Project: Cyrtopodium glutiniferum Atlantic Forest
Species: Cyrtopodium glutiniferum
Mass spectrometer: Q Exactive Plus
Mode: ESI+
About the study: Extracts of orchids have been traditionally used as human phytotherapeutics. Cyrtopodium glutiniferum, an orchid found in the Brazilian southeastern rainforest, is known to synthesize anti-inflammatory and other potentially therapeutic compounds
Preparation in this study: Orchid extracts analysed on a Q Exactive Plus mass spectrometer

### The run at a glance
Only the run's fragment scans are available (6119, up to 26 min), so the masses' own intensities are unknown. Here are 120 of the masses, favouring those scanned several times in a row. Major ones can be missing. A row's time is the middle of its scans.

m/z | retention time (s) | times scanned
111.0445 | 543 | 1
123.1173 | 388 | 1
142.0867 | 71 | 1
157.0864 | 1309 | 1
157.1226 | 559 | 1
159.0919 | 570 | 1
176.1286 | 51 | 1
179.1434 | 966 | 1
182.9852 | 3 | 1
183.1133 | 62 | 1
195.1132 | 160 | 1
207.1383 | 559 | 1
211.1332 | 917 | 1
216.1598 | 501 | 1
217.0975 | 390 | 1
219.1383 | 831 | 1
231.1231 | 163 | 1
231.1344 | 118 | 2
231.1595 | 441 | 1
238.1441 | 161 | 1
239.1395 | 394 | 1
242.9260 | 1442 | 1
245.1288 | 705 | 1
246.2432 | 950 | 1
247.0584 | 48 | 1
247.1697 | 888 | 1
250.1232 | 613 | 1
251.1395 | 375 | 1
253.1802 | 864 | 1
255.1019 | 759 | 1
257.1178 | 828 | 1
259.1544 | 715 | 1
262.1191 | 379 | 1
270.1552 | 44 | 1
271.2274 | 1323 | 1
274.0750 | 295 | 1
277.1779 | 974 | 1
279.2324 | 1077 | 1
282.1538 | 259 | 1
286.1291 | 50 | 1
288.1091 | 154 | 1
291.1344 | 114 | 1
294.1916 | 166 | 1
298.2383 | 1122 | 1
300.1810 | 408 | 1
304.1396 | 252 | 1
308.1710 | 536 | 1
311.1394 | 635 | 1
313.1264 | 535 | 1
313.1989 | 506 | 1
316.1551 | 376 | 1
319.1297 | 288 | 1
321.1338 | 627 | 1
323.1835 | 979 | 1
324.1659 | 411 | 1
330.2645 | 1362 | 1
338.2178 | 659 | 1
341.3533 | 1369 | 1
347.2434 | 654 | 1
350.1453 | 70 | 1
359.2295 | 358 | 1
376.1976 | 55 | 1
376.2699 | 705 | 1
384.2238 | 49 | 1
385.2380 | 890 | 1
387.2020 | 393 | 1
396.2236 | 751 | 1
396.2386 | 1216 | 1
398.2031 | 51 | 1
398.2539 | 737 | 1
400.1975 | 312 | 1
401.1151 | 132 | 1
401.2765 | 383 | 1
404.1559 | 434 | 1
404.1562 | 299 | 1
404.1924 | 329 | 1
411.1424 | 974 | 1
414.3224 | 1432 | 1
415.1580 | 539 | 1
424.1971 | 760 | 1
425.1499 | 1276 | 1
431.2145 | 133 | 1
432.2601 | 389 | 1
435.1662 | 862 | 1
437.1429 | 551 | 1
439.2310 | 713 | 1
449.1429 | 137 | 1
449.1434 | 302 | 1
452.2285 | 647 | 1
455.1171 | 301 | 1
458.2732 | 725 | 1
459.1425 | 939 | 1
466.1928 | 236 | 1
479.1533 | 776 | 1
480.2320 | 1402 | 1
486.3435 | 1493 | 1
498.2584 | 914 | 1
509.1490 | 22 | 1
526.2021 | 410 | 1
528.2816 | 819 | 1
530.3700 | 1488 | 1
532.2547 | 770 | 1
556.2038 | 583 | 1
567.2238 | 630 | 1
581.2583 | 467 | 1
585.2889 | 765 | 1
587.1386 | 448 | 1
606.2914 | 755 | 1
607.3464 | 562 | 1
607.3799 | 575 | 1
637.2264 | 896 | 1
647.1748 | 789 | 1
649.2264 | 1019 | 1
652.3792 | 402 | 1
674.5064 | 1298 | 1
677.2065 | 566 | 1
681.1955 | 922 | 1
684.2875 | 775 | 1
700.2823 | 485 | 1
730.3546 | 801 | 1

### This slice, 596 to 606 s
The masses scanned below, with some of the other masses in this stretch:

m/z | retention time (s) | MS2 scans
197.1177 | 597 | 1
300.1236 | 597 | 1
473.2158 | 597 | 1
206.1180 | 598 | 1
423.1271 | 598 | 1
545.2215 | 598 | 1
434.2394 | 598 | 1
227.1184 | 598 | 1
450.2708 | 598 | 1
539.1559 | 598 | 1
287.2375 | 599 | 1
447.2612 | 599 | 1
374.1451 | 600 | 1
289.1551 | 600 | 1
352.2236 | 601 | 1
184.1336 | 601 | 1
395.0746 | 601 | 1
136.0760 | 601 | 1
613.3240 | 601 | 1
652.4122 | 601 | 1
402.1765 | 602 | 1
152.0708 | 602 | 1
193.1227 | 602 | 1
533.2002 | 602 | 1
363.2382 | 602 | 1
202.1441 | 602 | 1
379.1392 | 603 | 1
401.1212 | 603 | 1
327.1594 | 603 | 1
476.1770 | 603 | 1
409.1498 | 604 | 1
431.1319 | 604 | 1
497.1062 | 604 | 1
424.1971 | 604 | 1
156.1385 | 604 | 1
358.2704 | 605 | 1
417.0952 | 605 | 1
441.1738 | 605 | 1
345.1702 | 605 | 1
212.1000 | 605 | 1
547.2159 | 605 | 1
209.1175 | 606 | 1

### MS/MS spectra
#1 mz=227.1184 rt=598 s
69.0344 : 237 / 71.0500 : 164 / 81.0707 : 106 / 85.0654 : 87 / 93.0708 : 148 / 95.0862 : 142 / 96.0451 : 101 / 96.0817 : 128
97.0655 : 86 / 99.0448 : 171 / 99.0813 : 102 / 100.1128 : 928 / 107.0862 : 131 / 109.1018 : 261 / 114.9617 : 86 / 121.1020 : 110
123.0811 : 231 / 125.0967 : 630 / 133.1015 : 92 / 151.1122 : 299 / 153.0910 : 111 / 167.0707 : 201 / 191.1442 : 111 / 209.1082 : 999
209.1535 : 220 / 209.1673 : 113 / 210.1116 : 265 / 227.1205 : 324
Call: Ion formula C14H15N2O+; adduct and structure open.

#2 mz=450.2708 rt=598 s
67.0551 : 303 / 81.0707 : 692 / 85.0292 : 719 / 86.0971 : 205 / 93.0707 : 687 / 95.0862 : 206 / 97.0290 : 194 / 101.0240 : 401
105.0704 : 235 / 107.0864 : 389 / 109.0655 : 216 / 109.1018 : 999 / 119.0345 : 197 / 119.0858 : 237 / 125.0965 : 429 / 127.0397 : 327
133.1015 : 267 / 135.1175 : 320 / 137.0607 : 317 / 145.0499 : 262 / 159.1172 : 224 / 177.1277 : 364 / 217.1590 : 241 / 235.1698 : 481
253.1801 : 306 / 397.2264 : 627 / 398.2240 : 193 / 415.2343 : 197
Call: Ion formula C21H40NO9+; adduct and structure open. (p = 0.94).
Annotated peaks: m/z 67.0551 C5H7+ | m/z 81.0707 C6H9+ | m/z 85.0292 C4H5O2+ | m/z 93.0707 C7H9+ | m/z 95.0862 C7H11+ | m/z 97.0290 C5H5O2+ | m/z 101.0240 C4H5O3+ | m/z 105.0704 C8H9+ | m/z 107.0864 C8H11+ | m/z 109.0655 C7H9O+ | m/z 109.1018 C8H13+ | m/z 119.0345 C4H7O4+ | m/z 119.0858 C9H11+ | m/z 125.0965 C8H13O+ | m/z 127.0397 C6H7O3+ | m/z 133.1015 C10H13+ | m/z 135.1175 C10H15+ | m/z 137.0607 C8H9O2+ | m/z 145.0499 C6H9O4+ | m/z 159.1172 C12H15+ | m/z 177.1277 C12H17O+ | m/z 217.1590 C15H21O+ | m/z 235.1698 C15H23O2+ | m/z 415.2343 C21H35O8+ (H2O + NH3 lost)

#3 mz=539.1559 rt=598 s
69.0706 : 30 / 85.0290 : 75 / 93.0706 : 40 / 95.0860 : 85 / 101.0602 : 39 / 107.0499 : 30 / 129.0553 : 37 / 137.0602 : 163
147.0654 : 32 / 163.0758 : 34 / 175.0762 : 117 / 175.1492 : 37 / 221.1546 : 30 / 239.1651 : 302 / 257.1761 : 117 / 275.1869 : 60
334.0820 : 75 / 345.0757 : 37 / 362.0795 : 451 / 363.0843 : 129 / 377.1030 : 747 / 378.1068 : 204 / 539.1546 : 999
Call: Tentative composition C28H27O11+. (p = 0.59).
Annotated peaks: m/z 69.0706 C5H9+ | m/z 85.0290 C4H5O2+ | m/z 93.0706 C7H9+ | m/z 95.0860 C7H11+ | m/z 101.0602 C5H9O2+ | m/z 107.0499 C7H7O+ | m/z 129.0553 C6H9O3+ | m/z 137.0602 C8H9O2+ | m/z 147.0654 C6H11O4+ | m/z 163.0758 C10H11O2+ | m/z 175.0762 C11H11O2+ | m/z 175.1492 C13H19+ | m/z 362.0795 C21H14O6+• | m/z 377.1030 C22H17O6+ | m/z 539.1546 precursor

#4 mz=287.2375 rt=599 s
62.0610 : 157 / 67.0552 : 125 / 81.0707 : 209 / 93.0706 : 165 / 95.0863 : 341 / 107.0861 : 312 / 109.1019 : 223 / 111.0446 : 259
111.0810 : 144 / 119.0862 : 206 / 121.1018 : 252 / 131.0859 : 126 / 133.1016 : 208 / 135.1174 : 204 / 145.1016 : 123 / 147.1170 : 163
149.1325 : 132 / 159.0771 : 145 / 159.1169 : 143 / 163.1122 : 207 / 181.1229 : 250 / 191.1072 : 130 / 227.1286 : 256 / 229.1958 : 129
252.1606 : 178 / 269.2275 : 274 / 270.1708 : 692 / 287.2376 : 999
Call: Ion formula C20H31O+; adduct and structure open. (p = 0.93).
Annotated peaks: m/z 67.0552 C5H7+ | m/z 81.0707 C6H9+ | m/z 93.0706 C7H9+ | m/z 95.0863 C7H11+ | m/z 107.0861 C8H11+ | m/z 109.1019 C8H13+ | m/z 111.0810 C7H11O+ | m/z 119.0862 C9H11+ | m/z 121.1018 C9H13+ | m/z 131.0859 C10H11+ | m/z 133.1016 C10H13+ | m/z 135.1174 C10H15+ | m/z 145.1016 C11H13+ | m/z 147.1170 C11H15+ | m/z 149.1325 C11H17+ | m/z 159.1169 C12H15+ | m/z 163.1122 C11H15O+ | m/z 229.1958 C17H25+ (C3H6O lost) | m/z 269.2275 C20H29+ (H2O lost) | m/z 287.2376 precursor

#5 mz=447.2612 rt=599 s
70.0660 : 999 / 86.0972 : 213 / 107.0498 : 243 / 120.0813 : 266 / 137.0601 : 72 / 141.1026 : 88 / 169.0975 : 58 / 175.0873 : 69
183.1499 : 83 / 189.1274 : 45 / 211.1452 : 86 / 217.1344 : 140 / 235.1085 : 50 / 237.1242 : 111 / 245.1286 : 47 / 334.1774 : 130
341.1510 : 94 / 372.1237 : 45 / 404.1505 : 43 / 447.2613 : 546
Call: C23H35N4O5+; most likely C23H34N4O5 as [M+H]+. No structure assigned. (p = 0.80). Class: Polypeptides.
Annotated peaks: m/z 70.0660 C4H8N+ | m/z 86.0972 C5H12N+ | m/z 107.0498 C7H7O+ | m/z 120.0813 C8H10N+ | m/z 137.0601 C8H9O2+ | m/z 141.1026 C7H13N2O+ | m/z 169.0975 C8H13N2O2+ | m/z 175.0873 C10H11N2O+ | m/z 183.1499 C10H19N2O+ | m/z 211.1452 C11H19N2O2+ | m/z 217.1344 C13H17N2O+ | m/z 235.1085 C12H15N2O3+ | m/z 237.1242 C12H17N2O3+ | m/z 334.1774 C17H24N3O4+ | m/z 447.2613 precursor

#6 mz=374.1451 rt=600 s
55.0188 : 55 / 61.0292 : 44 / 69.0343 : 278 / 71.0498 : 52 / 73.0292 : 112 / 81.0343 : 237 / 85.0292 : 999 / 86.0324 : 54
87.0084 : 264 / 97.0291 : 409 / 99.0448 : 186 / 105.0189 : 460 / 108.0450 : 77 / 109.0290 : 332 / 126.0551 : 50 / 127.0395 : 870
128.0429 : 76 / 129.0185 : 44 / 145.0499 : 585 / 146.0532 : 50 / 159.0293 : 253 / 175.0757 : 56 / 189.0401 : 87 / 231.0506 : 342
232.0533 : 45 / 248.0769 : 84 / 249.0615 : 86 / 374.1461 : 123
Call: C16H24NO9+; most likely C16H20O9 as [M+NH4]+. No structure assigned. (p = 0.99).
Annotated peaks: m/z 55.0188 C3H3O+ | m/z 61.0292 C2H5O2+ | m/z 69.0343 C4H5O+ | m/z 71.0498 C4H7O+ | m/z 73.0292 C3H5O2+ | m/z 81.0343 C5H5O+ | m/z 85.0292 C4H5O2+ | m/z 87.0084 C3H3O3+ | m/z 97.0291 C5H5O2+ | m/z 99.0448 C5H7O2+ | m/z 105.0189 C3H5O4+ | m/z 109.0290 C6H5O2+ | m/z 127.0395 C6H7O3+ | m/z 129.0185 C5H5O4+ | m/z 145.0499 C6H9O4+ | m/z 159.0293 C6H7O5+ | m/z 175.0757 C11H11O2+ | m/z 189.0401 C7H9O6+ | m/z 231.0506 C9H11O7+ | m/z 248.0769 C9H14NO7+ | m/z 249.0615 C9H13O8+ | m/z 374.1461 precursor

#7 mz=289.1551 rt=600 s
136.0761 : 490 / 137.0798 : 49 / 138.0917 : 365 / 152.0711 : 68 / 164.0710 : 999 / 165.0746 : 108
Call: Ion formula C16H21N2O3+; adduct and structure open. (p = 1.00).
Annotated peaks: m/z 136.0761 C8H10NO+ | m/z 138.0917 C8H12NO+ | m/z 152.0711 C8H10NO2+ | m/z 164.0710 C9H10NO2+

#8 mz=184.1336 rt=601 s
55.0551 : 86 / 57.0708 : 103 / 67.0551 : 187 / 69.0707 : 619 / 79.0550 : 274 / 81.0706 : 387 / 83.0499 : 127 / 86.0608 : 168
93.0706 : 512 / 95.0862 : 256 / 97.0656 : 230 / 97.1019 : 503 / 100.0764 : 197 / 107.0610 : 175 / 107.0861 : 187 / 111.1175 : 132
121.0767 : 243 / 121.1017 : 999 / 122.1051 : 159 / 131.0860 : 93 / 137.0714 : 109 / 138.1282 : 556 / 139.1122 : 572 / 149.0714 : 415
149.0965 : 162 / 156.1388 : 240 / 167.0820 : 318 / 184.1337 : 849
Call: Ion formula C10H18NO2+; adduct and structure open. (p = 1.00).
Annotated peaks: m/z 55.0551 C4H7+ | m/z 57.0708 C4H9+ | m/z 67.0551 C5H7+ | m/z 69.0707 C5H9+ | m/z 79.0550 C6H7+ | m/z 81.0706 C6H9+ | m/z 83.0499 C5H7O+ | m/z 86.0608 C4H8NO+ (C6H10O lost) | m/z 93.0706 C7H9+ (C3H9NO2 lost) | m/z 95.0862 C7H11+ (C3H7NO2 lost) | m/z 97.0656 C6H9O+ (C4H9NO lost) | m/z 97.1019 C7H13+ (C3H5NO2 lost) | m/z 100.0764 C5H10NO+ (C5H8O lost) | m/z 107.0861 C8H11+ (C2H7NO2 lost) | m/z 111.1175 C8H15+ (C2H3NO2 lost) | m/z 121.1017 C9H13+ (CH5NO2 lost) | m/z 131.0860 C10H11+ (2 H2O + NH3 lost) | m/z 138.1282 C9H16N+ (CH2O2 lost) | m/z 139.1122 C9H15O+ (CH3NO lost) | m/z 149.0965 C10H13O+ (H2O + NH3 lost) | m/z 156.1388 C9H18NO+ (CO lost) | m/z 184.1337 precursor

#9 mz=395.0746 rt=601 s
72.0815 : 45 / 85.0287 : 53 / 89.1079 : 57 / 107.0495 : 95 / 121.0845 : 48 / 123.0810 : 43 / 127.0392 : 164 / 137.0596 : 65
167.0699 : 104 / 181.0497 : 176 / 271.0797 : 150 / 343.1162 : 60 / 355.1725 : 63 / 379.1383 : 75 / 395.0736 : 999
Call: Comes out with scan 6, and the two masses fit one molecule, C16H20O9, as [M+NH4]+ there and [M+K]+ here. So this ion is probably C16H20KO9+.

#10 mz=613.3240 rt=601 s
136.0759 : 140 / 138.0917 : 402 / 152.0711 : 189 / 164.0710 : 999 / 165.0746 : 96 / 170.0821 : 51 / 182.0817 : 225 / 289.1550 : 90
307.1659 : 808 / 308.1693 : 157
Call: Possibly a dimer of the ion at 307.1659. Fragments with one fitting formula: 170.0821 C8H12NO3+, 152.0711 C8H10NO2+, 138.0917 C8H12NO+, 136.0759 C8H10NO+.

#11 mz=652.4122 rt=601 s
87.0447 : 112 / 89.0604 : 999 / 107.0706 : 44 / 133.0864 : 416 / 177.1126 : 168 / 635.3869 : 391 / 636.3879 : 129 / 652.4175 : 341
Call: C28H58O15, [M+NH4]+: HO-PEG14-OH or an isomer (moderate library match). OCCOCCOCCOCCOCCOCCOCCOCCOCCOCCOCCOCCOCCOCCO.
Annotated peaks: m/z 87.0447 C4H7O2+ | m/z 89.0604 C4H9O2+ | m/z 133.0864 C6H13O3+ | m/z 177.1126 C8H17O4+ | m/z 635.3869 C28H59O15+ (NH3 lost) | m/z 652.4175 precursor

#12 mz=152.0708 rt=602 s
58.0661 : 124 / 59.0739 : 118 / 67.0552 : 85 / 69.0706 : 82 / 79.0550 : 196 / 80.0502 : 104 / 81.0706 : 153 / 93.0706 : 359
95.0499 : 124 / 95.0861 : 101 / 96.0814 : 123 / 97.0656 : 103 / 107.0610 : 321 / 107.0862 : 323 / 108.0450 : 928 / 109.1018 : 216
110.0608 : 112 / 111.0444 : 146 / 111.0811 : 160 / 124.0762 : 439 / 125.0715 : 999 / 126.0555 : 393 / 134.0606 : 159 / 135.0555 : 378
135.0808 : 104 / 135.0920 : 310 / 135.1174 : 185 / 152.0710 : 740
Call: Ion formula C8H10NO2+; adduct and structure open.

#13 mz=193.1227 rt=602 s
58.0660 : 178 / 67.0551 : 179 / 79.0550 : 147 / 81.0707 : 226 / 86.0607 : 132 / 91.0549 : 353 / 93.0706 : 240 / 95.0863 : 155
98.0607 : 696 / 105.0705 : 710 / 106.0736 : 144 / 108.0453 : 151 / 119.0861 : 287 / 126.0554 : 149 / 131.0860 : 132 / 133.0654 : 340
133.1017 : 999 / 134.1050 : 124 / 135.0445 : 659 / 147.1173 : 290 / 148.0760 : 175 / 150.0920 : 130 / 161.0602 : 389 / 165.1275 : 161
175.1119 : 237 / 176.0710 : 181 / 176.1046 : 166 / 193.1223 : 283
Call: Ion formula C12H17O2+; adduct and structure open. (p = 0.99).
Annotated peaks: m/z 67.0551 C5H7+ | m/z 79.0550 C6H7+ | m/z 81.0707 C6H9+ | m/z 91.0549 C7H7+ | m/z 93.0706 C7H9+ | m/z 95.0863 C7H11+ (C5H6O2 lost) | m/z 105.0705 C8H9+ (C4H8O2 lost) | m/z 119.0861 C9H11+ (C3H6O2 lost) | m/z 131.0860 C10H11+ (C2H6O2 lost) | m/z 133.0654 C9H9O+ (C3H8O lost) | m/z 133.1017 C10H13+ (C2H4O2 lost) | m/z 135.0445 C8H7O2+ (C4H10 lost) | m/z 147.1173 C11H15+ (CH2O2 lost) | m/z 165.1275 C11H17O+ (CO lost) | m/z 175.1119 C12H15O+ (H2O lost) | m/z 193.1223 precursor

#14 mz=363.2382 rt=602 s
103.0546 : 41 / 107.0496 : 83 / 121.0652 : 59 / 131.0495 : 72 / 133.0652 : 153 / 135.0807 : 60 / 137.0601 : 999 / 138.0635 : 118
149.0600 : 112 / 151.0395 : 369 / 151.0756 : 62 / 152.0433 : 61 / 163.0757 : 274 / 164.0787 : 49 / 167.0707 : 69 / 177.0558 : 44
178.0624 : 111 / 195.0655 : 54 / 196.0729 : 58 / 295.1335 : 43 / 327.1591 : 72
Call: C18H35O7+; most likely C18H34O7 as [M+H]+. No structure assigned. This scan alone may not settle the call. (p = 0.85).
Annotated peaks: m/z 103.0546 C8H7+ | m/z 107.0496 C7H7O+ | m/z 121.0652 C8H9O+ | m/z 131.0495 C9H7O+ | m/z 133.0652 C9H9O+ | m/z 135.0807 C9H11O+ | m/z 137.0601 C8H9O2+ | m/z 149.0600 C9H9O2+ | m/z 151.0395 C8H7O3+ | m/z 151.0756 C9H11O2+ | m/z 163.0757 C10H11O2+ | m/z 167.0707 C9H11O3+ | m/z 177.0558 C10H9O3+ | m/z 195.0655 C10H11O4+

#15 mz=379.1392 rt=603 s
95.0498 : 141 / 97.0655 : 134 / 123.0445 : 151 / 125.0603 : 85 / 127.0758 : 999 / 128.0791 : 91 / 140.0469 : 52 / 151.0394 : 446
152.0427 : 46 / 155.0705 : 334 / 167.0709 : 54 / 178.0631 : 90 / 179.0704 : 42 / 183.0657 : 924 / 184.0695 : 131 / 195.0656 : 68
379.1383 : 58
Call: C19H23O8+; most likely C19H22O8 as [M+H]+. No structure assigned. (p = 0.77).
Annotated peaks: m/z 95.0498 C6H7O+ | m/z 97.0655 C6H9O+ | m/z 123.0445 C7H7O2+ | m/z 125.0603 C7H9O2+ | m/z 127.0758 C7H11O2+ | m/z 151.0394 C8H7O3+ | m/z 155.0705 C8H11O3+ | m/z 167.0709 C9H11O3+ | m/z 179.0704 C10H11O3+ | m/z 183.0657 C9H11O4+ | m/z 195.0656 C10H11O4+ | m/z 379.1383 precursor
Candidates for C19H24O9 [M+H-H2O]+, with the chance of each: COc1cc(C(O)C(CO)Oc2c(OC)cc(CO)cc2OC)cc(O)c1O (in silico): 0.10 | none of these: 0.90

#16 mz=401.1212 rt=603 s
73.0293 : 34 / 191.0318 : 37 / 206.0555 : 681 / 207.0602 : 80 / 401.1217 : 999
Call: Appears at about the same time as scan 15, and the two masses fit one molecule, C19H22O8, as [M+H]+ there and [M+Na]+ here. That would make the ion C19H22NaO8+.
Annotated peaks: m/z 73.0293 C3H5O2+ | m/z 191.0318 C8H8NaO4+ | m/z 206.0555 C9H11NaO4+• | m/z 401.1217 precursor
Candidates for C19H22O8 [M+Na]+, with the chance of each: COc1cc(CO)cc(OC)c1OC(CO)C(O)c1ccc2c(c1)OCO2 (in silico): 0.06 | COc1cc(C(=O)C(CO)Oc2c(OC)cc(CO)cc2OC)ccc1O (in silico): 0.05 | none of these: 0.89

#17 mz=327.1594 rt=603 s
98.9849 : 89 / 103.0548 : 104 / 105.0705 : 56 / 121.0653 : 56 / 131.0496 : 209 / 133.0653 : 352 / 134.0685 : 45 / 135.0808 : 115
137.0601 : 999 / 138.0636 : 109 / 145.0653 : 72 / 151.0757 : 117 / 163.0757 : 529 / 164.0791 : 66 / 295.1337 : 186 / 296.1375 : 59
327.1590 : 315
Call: Ion formula C20H23O4+; adduct and structure open. (p = 1.00).
Annotated peaks: m/z 103.0548 C8H7+ | m/z 105.0705 C8H9+ | m/z 121.0653 C8H9O+ | m/z 131.0496 C9H7O+ | m/z 133.0653 C9H9O+ | m/z 135.0808 C9H11O+ | m/z 137.0601 C8H9O2+ | m/z 145.0653 C10H9O+ | m/z 151.0757 C9H11O2+ | m/z 163.0757 C10H11O2+ | m/z 295.1337 C19H19O3+ (CH4O lost) | m/z 327.1590 precursor

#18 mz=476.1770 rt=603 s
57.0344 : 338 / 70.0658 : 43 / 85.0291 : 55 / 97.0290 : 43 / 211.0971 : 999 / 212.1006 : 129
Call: C20H30NO12+; most likely C20H26O12 as [M+NH4]+. No structure assigned. (p = 0.99). Class: Organooxygen compounds.
Annotated peaks: m/z 57.0344 C3H5O+ | m/z 85.0291 C4H5O2+ | m/z 97.0290 C5H5O2+ | m/z 211.0971 C11H15O4+
Candidates for C20H26O12 [M+NH4]+, with the chance of each: CCC(=O)c1cc(OC)c(OC2OC(COC(=O)CC(=O)O)C(O)C(O)C2O)c(OC)c1 (in silico): 0.16 | none of these: 0.84

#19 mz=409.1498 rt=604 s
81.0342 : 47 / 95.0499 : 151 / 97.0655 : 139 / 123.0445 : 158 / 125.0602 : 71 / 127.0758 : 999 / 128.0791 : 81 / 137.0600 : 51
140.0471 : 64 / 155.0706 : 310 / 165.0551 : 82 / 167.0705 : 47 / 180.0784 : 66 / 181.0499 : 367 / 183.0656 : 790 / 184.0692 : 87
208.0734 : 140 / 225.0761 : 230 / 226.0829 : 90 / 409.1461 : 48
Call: C20H25O9+; most likely C20H24O9 as [M+H]+. No structure assigned. (p = 0.98).
Annotated peaks: m/z 81.0342 C5H5O+ | m/z 95.0499 C6H7O+ | m/z 97.0655 C6H9O+ | m/z 123.0445 C7H7O2+ | m/z 125.0602 C7H9O2+ | m/z 127.0758 C7H11O2+ | m/z 137.0600 C8H9O2+ | m/z 155.0706 C8H11O3+ | m/z 165.0551 C9H9O3+ | m/z 167.0705 C9H11O3+ | m/z 181.0499 C9H9O4+ | m/z 183.0656 C9H11O4+ | m/z 208.0734 C11H12O4+• | m/z 225.0761 C11H13O5+
Candidates for C20H24O9 [M+H]+, with the chance of each: COc1cc(C(=O)C(CO)Oc2c(OC)cc(CO)cc2OC)cc(OC)c1O (in silico): 0.11 | none of these: 0.89

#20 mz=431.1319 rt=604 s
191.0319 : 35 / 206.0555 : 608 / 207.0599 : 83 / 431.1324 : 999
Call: Elutes with scan 19, and together they fit one molecule, C20H24O9, as [M+H]+ there and [M+Na]+ here. That would make the ion C20H24NaO9+.
Annotated peaks: m/z 191.0319 C8H8NaO4+ | m/z 206.0555 C9H11NaO4+• | m/z 431.1324 precursor
Candidates for C20H24O9 [M+Na]+, with the chance of each: COc1cc(C(=O)C(CO)Oc2c(OC)cc(CO)cc2OC)cc(OC)c1O (in silico): 0.14 | none of these: 0.86

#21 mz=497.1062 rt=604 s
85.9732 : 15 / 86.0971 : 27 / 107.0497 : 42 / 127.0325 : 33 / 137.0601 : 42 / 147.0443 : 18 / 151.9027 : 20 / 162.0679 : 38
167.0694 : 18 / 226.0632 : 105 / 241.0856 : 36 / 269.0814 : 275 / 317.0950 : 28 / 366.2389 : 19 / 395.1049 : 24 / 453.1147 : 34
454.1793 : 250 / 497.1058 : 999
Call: Appears at about the same time as scan 18, and the two masses fit one molecule, C20H26O12, as [M+NH4]+ there and [M+K]+ here. The ion is then C20H26KO12+.
Annotated peaks: m/z 107.0497 C7H7O+ | m/z 137.0601 C8H9O2+ | m/z 147.0443 C9H7O2+ | m/z 162.0679 C10H10O2+• | m/z 226.0632 C14H10O3+• | m/z 241.0856 C10H18KO4+ | m/z 269.0814 C16H13O4+ | m/z 317.0950 C19H18KO2+ | m/z 497.1058 precursor

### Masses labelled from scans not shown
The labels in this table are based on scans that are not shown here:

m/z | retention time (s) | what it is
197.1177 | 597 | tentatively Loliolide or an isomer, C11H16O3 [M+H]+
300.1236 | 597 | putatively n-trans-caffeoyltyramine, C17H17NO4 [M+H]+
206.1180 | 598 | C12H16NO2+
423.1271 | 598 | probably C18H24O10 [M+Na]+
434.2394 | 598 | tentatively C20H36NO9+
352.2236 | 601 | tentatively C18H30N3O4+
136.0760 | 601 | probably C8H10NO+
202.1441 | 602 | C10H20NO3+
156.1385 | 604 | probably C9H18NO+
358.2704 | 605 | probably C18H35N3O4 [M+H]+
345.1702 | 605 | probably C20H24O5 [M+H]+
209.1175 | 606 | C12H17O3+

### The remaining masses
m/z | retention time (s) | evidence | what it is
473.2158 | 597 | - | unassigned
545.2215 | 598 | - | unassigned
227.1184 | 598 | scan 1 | probably C14H15N2O+
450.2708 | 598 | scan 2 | C21H40NO9+
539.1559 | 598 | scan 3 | tentatively C28H27O11+
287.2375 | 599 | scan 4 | C20H31O+
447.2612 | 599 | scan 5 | probably C23H34N4O5 [M+H]+
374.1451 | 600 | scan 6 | probably C16H20O9 [M+NH4]+
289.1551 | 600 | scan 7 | C16H21N2O3+
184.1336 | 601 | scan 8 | C10H18NO2+
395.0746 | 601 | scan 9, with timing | probably [M+K]+ of the molecule that gives 374.1451 (C16H20O9)
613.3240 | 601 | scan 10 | unassigned
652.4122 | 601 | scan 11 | tentatively HO-PEG14-OH or an isomer, C28H58O15 [M+NH4]+, usually a lab contaminant
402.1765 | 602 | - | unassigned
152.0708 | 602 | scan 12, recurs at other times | probably C8H10NO2+ (perhaps background, or a peak's tail)
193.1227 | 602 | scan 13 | C12H17O2+
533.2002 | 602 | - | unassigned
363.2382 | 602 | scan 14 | probably C18H34O7 [M+H]+
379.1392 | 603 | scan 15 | probably C19H22O8 [M+H]+
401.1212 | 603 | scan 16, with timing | probably [M+Na]+ of the molecule that gives 379.1392 (C19H22O8)
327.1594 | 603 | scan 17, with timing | probably [M+H-H2O]+ of the molecule that gives 345.1702 (C20H24O5)
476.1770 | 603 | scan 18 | probably C20H26O12 [M+NH4]+
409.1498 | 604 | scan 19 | probably C20H24O9 [M+H]+
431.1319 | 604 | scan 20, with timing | probably [M+Na]+ of the molecule that gives 409.1498 (C20H24O9)
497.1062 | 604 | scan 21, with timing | probably [M+K]+ of the molecule that gives 476.1770 (C20H26O12)
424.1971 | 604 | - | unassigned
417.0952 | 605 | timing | probably [M+K]+ of the molecule that gives 379.1392 (C19H22O8)
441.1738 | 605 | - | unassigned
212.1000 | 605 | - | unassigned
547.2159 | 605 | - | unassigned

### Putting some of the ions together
- At 600 s, 2 masses probably come from one molecule, C16H20O9: 374.1451 [M+NH4]+ and 395.0746 [M+K]+.
- At 603 s, 3 masses probably come from one molecule, C19H22O8: 379.1392 [M+H]+, 401.1212 [M+Na]+ and 417.0952 [M+K]+.
- At 603 s, 2 masses probably come from one molecule, C20H26O12: 476.1770 [M+NH4]+ and 497.1062 [M+K]+.
- At 604 s, 2 masses probably come from one molecule, C20H24O9: 409.1498 [M+H]+ and 431.1319 [M+Na]+.
- At 605 s, 2 masses probably come from one molecule, C20H24O5: 345.1702 [M+H]+ and 327.1594 [M+H-H2O]+.